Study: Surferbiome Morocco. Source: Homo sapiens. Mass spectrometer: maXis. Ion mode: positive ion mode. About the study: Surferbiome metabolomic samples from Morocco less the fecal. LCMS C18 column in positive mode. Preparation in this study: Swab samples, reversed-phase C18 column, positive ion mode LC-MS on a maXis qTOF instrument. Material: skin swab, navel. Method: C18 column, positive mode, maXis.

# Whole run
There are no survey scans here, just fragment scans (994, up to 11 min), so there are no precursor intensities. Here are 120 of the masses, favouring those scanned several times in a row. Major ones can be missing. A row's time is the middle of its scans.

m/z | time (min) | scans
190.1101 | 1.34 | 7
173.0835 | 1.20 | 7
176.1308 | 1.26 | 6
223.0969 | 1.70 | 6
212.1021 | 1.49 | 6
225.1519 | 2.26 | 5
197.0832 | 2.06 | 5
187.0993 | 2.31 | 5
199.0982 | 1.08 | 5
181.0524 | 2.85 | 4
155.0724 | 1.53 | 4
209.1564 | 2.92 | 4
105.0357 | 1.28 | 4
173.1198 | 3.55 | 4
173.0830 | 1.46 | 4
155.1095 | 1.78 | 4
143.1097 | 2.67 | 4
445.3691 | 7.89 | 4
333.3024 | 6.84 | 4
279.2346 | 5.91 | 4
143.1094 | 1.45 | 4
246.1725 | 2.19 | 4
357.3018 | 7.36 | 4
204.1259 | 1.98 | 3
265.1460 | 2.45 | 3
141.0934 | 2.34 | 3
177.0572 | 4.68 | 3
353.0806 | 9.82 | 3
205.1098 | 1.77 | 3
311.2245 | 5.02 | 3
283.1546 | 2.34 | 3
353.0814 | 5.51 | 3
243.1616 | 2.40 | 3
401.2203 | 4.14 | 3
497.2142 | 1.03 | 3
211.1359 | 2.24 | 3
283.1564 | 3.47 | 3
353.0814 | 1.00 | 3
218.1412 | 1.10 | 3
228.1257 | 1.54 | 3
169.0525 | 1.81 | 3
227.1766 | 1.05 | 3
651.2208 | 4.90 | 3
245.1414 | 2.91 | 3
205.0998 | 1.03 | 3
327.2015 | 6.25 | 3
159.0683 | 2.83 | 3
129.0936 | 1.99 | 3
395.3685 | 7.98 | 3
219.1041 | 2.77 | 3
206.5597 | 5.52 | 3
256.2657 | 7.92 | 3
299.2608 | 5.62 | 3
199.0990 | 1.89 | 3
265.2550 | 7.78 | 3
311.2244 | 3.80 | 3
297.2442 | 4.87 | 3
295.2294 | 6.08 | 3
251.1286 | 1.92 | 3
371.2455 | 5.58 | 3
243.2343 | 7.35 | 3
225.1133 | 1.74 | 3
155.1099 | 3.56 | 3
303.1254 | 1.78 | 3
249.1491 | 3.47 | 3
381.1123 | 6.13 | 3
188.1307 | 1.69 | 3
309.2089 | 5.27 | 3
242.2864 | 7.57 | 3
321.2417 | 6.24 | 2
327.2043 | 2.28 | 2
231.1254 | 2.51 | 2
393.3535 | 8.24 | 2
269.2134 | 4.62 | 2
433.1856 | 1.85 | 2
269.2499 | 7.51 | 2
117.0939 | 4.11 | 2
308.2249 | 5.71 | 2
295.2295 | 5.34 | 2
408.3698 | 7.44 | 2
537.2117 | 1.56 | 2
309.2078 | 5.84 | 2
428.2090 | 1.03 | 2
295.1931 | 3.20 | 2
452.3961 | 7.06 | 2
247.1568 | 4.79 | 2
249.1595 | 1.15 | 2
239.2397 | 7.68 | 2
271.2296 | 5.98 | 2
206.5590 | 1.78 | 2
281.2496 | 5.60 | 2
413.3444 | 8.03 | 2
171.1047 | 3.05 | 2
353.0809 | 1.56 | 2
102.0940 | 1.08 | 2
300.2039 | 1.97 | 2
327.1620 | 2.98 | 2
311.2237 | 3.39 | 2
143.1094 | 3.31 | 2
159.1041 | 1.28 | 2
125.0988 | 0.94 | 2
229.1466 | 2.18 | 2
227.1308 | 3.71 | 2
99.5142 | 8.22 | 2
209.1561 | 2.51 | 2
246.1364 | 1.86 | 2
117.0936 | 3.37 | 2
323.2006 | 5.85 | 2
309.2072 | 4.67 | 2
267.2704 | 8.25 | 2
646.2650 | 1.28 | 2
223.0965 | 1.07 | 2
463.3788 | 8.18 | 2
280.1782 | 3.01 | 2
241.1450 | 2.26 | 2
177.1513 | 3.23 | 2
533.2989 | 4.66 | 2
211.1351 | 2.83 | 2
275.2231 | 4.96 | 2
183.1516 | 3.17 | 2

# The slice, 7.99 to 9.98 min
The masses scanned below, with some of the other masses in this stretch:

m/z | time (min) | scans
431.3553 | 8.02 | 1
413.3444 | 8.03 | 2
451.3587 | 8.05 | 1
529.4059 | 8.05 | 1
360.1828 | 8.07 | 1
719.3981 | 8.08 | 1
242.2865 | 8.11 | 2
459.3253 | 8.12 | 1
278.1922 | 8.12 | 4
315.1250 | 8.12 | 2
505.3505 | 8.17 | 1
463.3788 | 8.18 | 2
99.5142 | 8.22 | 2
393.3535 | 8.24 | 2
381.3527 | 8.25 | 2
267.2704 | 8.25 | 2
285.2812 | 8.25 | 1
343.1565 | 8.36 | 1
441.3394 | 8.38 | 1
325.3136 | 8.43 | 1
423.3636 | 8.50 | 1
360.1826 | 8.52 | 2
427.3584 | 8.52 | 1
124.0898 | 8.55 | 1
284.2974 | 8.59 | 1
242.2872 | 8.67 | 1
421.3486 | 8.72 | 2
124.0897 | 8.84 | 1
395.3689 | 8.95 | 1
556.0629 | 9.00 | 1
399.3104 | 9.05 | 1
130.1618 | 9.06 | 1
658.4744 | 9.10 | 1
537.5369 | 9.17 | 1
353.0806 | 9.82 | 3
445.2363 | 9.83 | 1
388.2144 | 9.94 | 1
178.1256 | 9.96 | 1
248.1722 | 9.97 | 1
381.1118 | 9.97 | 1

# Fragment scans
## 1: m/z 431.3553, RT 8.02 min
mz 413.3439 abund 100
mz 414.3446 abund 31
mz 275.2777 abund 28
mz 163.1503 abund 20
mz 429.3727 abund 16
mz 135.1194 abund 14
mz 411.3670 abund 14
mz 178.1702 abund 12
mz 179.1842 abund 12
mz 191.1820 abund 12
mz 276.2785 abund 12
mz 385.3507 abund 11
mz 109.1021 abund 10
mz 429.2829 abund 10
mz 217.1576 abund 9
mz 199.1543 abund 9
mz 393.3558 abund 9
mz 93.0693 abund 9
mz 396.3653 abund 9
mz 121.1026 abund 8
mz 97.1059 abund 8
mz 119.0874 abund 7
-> Ion formula C28H47O3+; adduct and structure open. Estimated probability 0.96.
Peak formulas, by exact mass:
413.3439 C28H45O2+
385.3507 C27H45O+
275.2777 C20H35+
191.1820 C14H23+
163.1503 C12H19+
135.1194 C10H15+
121.1026 C9H13+
119.0874 C9H11+
109.1021 C8H13+
93.0693 C7H9+

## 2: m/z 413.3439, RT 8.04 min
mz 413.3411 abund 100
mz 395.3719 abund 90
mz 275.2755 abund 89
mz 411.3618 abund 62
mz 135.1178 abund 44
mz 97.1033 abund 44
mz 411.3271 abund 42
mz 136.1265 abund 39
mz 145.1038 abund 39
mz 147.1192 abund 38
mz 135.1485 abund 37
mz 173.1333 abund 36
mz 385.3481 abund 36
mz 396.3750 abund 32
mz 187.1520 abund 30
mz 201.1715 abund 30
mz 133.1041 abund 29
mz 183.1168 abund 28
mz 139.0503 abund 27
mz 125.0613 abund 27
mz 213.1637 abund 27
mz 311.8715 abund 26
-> Best ion formula, uncertain: C28H45O2+.

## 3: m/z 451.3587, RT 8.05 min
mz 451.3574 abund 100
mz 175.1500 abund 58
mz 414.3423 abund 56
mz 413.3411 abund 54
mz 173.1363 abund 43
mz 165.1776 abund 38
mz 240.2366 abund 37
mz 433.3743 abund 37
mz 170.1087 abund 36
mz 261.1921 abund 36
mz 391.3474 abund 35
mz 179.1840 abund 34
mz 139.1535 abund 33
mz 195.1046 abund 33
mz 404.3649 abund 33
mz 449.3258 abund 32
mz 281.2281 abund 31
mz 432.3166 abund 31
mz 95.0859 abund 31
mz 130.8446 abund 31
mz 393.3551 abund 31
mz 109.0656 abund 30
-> Best ion formula, uncertain: C31H47O2+. A better scan would help confirm this. Some main peaks are unassigned, so the spectrum may be mixed.

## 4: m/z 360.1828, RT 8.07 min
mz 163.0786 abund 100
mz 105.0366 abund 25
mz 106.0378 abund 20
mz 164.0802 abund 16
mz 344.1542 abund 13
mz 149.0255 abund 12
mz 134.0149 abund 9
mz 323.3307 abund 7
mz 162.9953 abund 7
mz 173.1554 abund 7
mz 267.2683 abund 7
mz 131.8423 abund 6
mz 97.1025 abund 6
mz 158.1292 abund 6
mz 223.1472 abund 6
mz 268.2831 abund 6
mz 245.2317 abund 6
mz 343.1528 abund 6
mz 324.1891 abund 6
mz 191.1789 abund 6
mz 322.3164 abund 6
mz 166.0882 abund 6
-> Best ion formula, uncertain: C20H26NO5+. Some main peaks are unassigned, so the spectrum may be mixed.

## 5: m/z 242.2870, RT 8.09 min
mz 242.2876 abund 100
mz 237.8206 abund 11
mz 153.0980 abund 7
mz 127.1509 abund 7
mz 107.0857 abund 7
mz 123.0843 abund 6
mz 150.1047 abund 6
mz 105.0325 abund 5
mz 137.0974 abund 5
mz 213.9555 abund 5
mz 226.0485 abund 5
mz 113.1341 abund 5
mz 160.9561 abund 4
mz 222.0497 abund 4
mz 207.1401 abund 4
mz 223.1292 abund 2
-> Best ion formula, uncertain: C16H36N+. A better scan would help confirm this.

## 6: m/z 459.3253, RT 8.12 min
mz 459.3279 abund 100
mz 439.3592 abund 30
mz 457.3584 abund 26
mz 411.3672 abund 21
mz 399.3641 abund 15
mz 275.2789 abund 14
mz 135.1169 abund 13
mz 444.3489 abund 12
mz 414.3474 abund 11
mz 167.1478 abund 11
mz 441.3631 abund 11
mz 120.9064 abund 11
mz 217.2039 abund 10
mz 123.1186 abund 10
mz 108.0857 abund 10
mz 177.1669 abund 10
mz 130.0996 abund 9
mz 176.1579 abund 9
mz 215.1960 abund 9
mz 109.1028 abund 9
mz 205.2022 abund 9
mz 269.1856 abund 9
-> Low-mass fragments fit 123.1186 C9H15+, 109.1028 C8H13+. Formula: undetermined. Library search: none.

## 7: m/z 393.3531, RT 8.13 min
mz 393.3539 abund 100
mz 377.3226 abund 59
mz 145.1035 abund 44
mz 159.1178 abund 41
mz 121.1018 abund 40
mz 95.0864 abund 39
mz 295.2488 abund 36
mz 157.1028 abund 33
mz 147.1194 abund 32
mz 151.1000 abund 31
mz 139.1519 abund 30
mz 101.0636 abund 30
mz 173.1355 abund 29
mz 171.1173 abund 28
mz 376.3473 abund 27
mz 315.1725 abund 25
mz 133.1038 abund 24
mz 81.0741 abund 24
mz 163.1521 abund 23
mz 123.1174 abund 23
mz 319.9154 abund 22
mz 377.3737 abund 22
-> Best ion formula, uncertain: C29H45+. This spectrum alone may not be enough to confirm it.

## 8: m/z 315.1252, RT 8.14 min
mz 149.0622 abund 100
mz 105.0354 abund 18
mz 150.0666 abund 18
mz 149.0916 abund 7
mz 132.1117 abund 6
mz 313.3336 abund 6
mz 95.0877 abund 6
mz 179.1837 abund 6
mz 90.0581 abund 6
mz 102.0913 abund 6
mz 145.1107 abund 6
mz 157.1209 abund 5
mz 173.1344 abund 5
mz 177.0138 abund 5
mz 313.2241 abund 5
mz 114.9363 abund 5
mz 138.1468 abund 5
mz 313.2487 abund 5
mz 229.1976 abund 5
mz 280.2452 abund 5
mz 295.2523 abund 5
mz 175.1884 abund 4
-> [M+H]+ of C18H18O5; best candidate, uncertain: Diethylene glycol dibenzoate, O=C(OCCOCCOC(=O)c1ccccc1)c1ccccc1. Estimated probability 0.54.
Chance of each structure for C18H18O5 [M+H]+:
Diethylene glycol dibenzoate, O=C(OCCOCCOC(=O)c1ccccc1)c1ccccc1: 54%
something else: 46%
Peak formulas, by exact mass:
149.0622 C9H9O2+
105.0354 C7H5O+
95.0877 C7H11+

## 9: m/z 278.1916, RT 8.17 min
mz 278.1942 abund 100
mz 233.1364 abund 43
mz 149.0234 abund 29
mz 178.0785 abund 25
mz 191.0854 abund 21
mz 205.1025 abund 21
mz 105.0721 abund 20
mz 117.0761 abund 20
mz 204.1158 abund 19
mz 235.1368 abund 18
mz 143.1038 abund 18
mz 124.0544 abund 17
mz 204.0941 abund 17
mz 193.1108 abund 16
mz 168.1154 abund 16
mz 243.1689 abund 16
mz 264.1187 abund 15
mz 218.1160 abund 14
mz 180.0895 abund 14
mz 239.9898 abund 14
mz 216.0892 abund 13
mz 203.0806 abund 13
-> Best ion formula, uncertain: C20H24N+.

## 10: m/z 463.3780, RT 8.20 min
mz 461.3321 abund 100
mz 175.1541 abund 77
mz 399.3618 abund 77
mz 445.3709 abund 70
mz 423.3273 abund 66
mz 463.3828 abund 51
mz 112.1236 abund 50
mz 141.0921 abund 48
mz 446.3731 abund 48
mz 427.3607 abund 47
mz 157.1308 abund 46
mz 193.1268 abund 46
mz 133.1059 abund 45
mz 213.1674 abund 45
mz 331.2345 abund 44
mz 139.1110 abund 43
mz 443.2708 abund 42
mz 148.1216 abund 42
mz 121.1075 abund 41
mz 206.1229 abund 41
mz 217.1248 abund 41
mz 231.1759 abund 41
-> Best ion formula, uncertain: C29H51O4+. A better scan would help confirm this. Some main peaks are unassigned, so the spectrum may be mixed.

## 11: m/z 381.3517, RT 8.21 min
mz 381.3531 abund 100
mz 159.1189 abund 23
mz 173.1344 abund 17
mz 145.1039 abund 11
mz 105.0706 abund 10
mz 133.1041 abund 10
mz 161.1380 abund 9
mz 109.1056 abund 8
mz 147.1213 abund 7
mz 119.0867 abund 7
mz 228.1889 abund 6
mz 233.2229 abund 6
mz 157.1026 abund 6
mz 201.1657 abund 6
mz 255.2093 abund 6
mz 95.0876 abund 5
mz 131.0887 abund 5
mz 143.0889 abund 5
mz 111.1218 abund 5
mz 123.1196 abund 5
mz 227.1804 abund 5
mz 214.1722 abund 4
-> Best ion formula, uncertain: C28H45+. Estimated probability 0.82.
Peak formulas, by exact mass:
381.3531 precursor
227.1804 C17H23+
201.1657 C15H21+
173.1344 C13H17+
159.1189 C12H15+
157.1026 C12H13+
145.1039 C11H13+
123.1196 C9H15+
119.0867 C9H11+
105.0706 C8H9+
95.0876 C7H11+

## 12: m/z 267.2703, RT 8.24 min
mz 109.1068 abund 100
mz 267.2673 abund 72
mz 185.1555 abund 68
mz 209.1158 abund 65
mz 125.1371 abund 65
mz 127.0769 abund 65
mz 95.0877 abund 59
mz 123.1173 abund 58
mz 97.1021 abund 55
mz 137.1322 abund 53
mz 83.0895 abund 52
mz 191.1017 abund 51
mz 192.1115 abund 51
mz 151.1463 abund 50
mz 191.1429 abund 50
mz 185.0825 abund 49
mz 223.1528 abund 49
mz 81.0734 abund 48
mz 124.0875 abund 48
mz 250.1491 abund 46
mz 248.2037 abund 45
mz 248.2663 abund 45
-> Low-mass fragments fit 97.1021 C7H13+, 95.0877 C7H11+. Formula: undetermined. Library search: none.

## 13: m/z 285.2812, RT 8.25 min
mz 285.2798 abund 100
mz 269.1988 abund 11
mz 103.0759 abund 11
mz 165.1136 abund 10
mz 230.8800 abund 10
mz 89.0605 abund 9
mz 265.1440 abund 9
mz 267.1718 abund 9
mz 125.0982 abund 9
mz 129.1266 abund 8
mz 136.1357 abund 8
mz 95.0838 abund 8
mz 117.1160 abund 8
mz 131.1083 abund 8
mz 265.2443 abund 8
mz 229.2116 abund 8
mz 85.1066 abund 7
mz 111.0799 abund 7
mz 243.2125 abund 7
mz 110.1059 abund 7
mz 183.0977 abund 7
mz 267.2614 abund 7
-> Best ion formula, uncertain: C18H37O2+.

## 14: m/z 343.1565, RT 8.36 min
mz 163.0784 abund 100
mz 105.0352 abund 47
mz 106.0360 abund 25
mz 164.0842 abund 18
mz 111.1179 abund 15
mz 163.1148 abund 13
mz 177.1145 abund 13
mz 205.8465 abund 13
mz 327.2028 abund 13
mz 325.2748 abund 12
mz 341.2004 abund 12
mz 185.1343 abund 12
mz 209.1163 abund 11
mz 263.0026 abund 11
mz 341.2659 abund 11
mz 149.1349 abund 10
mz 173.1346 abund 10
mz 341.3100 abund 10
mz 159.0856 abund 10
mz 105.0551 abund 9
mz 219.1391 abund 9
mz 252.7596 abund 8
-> [M+H]+ of C20H22O5; probably Di(propylene glycol) dibenzoate, CC(COCC(C)OC(=O)c1ccccc1)OC(=O)c1ccccc1 or a near isomer. Estimated probability 0.74. Class: Benzene and substituted derivatives.
Chance of each structure for C20H22O5 [M+H]+:
Di(propylene glycol) dibenzoate, CC(COCC(C)OC(=O)c1ccccc1)OC(=O)c1ccccc1: 43%
3-(3-benzoyloxypropoxy)propyl benzoate, O=C(OCCCOCCCOC(=O)c1ccccc1)c1ccccc1: 9%
2-(2-benzoyloxypropoxy)propyl benzoate, CC(COC(=O)c1ccccc1)OCC(C)OC(=O)c1ccccc1: 7%
something else: 41%
Peak formulas, by exact mass:
219.1391 C14H19O2+
185.1343 C14H17+
173.1346 C13H17+
163.1148 C11H15O+
163.0784 C10H11O2+
149.1349 C11H17+
111.1179 C8H15+
105.0551 C4H9O3+
105.0352 C7H5O+

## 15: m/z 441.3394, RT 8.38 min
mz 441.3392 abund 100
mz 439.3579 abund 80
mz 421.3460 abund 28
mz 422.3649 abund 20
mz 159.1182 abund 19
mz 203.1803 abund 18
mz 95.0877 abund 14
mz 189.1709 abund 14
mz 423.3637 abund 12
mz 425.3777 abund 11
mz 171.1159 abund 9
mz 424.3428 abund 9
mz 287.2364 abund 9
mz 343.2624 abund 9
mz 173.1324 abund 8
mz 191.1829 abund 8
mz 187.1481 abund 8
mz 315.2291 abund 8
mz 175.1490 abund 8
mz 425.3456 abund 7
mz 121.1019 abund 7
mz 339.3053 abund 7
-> Best ion formula, uncertain: C27H46NaO3+. This ion alone may not settle the call.

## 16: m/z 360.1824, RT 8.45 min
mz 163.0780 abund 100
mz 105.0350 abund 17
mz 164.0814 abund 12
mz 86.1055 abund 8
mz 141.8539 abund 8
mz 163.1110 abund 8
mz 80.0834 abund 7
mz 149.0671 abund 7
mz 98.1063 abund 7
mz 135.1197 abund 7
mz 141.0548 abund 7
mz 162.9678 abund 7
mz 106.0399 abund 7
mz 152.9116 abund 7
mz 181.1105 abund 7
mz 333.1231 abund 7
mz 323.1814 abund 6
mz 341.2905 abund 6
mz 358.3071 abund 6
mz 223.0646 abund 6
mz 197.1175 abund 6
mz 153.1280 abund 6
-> Best ion formula, uncertain: C20H26NO5+. Estimated probability 0.88.
Peak formulas, by exact mass:
197.1175 C11H17O3+
163.0780 C10H11O2+
153.1280 C10H17O+
141.0548 C7H9O3+
135.1197 C10H15+
105.0350 C7H5O+

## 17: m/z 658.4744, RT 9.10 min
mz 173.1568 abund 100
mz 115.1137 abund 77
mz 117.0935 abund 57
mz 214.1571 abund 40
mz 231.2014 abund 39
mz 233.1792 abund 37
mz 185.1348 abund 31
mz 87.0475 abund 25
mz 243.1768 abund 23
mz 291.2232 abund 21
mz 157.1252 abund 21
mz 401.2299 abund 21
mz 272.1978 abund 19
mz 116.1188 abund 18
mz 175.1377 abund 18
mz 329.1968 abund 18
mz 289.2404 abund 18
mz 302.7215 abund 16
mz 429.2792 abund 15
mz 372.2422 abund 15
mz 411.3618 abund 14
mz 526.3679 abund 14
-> Low-mass fragments fit 173.1568 C10H21O2+, 157.1252 C9H17O2+, 117.0935 C6H13O2+. Formula: undetermined. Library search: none.

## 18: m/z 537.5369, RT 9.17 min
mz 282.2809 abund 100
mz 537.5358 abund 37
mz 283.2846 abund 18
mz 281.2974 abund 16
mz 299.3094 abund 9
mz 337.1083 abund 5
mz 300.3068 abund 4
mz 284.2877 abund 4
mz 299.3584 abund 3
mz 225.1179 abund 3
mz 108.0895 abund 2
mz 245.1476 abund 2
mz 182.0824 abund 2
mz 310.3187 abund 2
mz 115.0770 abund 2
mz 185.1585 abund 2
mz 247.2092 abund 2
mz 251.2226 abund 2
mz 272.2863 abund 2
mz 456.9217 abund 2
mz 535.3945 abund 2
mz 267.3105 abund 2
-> [M+H]+ of C34H68N2O2; a weak lead is N-[2-(hexadecanoylamino)ethyl]hexadecanamide, CCCCCCCCCCCCCCCC(=O)NCCNC(=O)CCCCCCCCCCCCCCC or something close to it. Estimated probability 0.64. Class: Fatty Acyls.
Peak formulas, by exact mass:
537.5358 precursor
299.3094 C18H39N2O+
282.2809 C18H36NO+
281.2974 C18H37N2+

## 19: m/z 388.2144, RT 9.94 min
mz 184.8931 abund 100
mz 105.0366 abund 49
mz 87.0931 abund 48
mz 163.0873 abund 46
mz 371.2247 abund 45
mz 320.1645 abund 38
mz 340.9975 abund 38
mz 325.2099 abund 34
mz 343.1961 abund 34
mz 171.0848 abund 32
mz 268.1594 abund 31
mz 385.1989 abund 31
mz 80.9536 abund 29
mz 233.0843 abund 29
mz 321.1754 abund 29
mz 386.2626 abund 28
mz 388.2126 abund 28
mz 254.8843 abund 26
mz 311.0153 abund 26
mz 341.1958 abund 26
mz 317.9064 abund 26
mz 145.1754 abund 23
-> Neutral losses: CH3NO to 343.1961. Low-mass fragments fit 87.0931 C4H11N2+. Formula: undetermined. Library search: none.

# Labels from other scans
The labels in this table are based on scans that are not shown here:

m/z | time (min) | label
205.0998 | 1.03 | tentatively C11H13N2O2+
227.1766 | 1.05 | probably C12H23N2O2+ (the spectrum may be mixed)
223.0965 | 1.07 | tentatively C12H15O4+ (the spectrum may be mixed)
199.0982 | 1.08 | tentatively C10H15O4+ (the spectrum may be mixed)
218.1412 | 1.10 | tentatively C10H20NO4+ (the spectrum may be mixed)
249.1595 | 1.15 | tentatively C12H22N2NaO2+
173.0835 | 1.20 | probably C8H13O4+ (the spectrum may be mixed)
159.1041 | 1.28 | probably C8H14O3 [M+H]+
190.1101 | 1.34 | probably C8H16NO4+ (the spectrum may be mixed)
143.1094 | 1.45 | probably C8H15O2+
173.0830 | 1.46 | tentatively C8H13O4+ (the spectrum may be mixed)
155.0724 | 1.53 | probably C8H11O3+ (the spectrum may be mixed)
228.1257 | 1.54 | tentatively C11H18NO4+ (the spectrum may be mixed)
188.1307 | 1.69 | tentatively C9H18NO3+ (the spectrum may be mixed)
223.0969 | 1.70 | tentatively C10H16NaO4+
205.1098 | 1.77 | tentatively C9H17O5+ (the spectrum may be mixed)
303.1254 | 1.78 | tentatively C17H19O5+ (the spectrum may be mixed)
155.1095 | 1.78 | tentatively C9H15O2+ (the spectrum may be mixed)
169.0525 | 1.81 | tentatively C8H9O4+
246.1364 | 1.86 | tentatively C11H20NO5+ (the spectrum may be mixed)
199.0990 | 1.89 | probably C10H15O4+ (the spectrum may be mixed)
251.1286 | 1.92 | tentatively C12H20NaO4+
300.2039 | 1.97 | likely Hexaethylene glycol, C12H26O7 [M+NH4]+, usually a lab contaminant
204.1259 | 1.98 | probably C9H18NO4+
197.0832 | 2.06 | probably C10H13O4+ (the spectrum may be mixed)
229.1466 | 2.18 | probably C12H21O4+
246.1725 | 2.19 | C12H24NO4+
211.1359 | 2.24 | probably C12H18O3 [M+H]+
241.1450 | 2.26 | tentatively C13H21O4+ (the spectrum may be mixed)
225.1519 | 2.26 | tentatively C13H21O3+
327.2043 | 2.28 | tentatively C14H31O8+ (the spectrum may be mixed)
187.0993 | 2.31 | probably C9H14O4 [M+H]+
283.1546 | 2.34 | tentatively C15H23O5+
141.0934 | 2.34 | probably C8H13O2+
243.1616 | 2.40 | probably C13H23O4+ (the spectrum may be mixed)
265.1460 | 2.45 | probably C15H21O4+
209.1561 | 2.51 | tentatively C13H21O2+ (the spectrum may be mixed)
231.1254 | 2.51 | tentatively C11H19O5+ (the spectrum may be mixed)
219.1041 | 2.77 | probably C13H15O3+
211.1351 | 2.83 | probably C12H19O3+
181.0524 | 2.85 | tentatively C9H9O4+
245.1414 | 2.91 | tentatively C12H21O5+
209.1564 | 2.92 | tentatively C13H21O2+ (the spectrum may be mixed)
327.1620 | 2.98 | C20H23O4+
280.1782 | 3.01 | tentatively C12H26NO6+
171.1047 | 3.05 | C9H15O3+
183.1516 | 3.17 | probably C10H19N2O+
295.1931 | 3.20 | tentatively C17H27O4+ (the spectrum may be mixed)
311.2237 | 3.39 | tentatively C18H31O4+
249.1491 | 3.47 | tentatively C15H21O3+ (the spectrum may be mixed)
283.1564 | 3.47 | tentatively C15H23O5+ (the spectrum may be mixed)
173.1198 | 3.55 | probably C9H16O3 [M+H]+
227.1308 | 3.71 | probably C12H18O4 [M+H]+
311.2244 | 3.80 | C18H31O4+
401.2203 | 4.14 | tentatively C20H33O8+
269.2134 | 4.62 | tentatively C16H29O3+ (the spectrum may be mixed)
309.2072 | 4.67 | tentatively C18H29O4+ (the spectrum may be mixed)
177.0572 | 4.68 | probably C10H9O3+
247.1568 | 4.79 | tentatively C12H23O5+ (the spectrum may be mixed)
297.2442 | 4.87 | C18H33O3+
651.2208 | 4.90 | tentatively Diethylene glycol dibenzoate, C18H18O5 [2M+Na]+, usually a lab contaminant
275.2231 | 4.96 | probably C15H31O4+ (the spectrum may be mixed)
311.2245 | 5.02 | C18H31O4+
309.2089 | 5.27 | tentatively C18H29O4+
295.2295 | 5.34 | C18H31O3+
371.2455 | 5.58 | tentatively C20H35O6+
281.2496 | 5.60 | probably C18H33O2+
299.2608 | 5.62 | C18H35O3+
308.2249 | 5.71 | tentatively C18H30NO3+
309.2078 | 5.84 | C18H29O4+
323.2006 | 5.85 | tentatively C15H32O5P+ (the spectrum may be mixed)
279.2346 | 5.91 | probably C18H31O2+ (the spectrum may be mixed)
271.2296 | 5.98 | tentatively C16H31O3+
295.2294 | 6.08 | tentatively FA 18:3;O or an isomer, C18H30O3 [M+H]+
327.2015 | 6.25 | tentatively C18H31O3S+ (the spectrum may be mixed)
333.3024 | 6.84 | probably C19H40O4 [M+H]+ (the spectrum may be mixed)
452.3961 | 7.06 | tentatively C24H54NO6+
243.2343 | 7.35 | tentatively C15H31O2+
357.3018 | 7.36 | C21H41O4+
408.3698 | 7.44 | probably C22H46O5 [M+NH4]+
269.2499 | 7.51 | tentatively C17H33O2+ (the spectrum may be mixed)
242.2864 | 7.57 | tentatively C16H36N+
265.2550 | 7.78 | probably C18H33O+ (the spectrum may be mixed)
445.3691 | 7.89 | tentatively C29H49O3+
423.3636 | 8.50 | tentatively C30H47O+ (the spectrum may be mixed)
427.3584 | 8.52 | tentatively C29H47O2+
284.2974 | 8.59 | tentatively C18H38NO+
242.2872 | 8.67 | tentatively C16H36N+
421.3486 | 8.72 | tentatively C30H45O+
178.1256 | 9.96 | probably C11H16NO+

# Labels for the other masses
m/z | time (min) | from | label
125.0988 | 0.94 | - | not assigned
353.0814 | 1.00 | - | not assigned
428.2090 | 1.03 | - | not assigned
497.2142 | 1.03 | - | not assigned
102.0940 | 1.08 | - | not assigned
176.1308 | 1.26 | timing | probably [M+NH4]+ of the molecule that gives 159.1041 (C8H14O3)
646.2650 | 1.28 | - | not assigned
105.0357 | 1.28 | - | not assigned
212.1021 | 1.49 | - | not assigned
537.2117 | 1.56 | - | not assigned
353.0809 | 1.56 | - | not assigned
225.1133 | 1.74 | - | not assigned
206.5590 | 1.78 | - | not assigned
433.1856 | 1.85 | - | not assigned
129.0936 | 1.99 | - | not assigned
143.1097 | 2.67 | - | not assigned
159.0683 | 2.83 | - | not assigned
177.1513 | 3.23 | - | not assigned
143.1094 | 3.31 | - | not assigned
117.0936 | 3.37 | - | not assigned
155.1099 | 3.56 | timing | probably [M+H-H2O]+ of the molecule that gives 173.1198 (C9H16O3)
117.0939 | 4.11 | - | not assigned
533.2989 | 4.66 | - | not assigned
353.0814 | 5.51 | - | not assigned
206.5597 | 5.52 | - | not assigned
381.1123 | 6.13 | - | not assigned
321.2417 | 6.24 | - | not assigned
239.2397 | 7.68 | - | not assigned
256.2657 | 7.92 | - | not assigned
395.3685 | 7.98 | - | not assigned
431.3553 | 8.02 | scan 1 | C28H47O3+
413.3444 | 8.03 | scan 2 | tentatively C28H45O2+
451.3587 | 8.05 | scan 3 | tentatively C31H47O2+ (the spectrum may be mixed)
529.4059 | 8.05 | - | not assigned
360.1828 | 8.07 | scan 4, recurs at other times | tentatively C20H26NO5+ (the spectrum may be mixed) (perhaps background, or a peak's tail)
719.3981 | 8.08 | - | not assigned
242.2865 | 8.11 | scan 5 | tentatively C16H36N+
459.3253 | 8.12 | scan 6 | not assigned
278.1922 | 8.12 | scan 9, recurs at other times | tentatively C20H24N+ (perhaps background, or a peak's tail)
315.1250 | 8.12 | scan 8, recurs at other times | tentatively Diethylene glycol dibenzoate, C18H18O5 [M+H]+, usually a lab contaminant (perhaps background, or a peak's tail)
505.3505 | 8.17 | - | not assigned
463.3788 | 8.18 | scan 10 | tentatively C29H51O4+ (the spectrum may be mixed)
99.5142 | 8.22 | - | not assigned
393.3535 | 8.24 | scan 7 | tentatively C29H45+
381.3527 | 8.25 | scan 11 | tentatively C28H45+
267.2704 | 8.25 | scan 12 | not assigned
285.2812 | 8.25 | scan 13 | tentatively C18H37O2+
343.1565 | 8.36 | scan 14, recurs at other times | likely Di(propylene glycol) dibenzoate or an isomer, C20H22O5 [M+H]+, usually a lab contaminant (perhaps background, or a peak's tail)
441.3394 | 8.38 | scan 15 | tentatively C27H46NaO3+
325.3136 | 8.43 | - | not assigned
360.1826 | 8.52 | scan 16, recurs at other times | tentatively C20H26NO5+ (perhaps background, or a peak's tail)
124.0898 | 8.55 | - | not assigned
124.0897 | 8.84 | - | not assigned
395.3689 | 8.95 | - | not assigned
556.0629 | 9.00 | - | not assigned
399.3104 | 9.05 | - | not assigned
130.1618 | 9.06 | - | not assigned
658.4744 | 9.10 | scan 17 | not assigned
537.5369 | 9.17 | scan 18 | tentatively N-[2-(hexadecanoylamino)ethyl]hexadecanamide or an isomer, C34H68N2O2 [M+H]+, usually a lab contaminant
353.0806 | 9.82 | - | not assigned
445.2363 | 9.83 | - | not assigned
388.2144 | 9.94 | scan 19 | not assigned
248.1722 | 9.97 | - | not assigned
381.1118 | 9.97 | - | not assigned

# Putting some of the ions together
- At 1.28 min, 2 masses probably come from one molecule, C8H14O3: 159.1041 [M+H]+ and 176.1308 [M+NH4]+.
- At 3.55 min, 2 masses probably come from one molecule, C9H16O3: 173.1198 [M+H]+ and 155.1099 [M+H-H2O]+.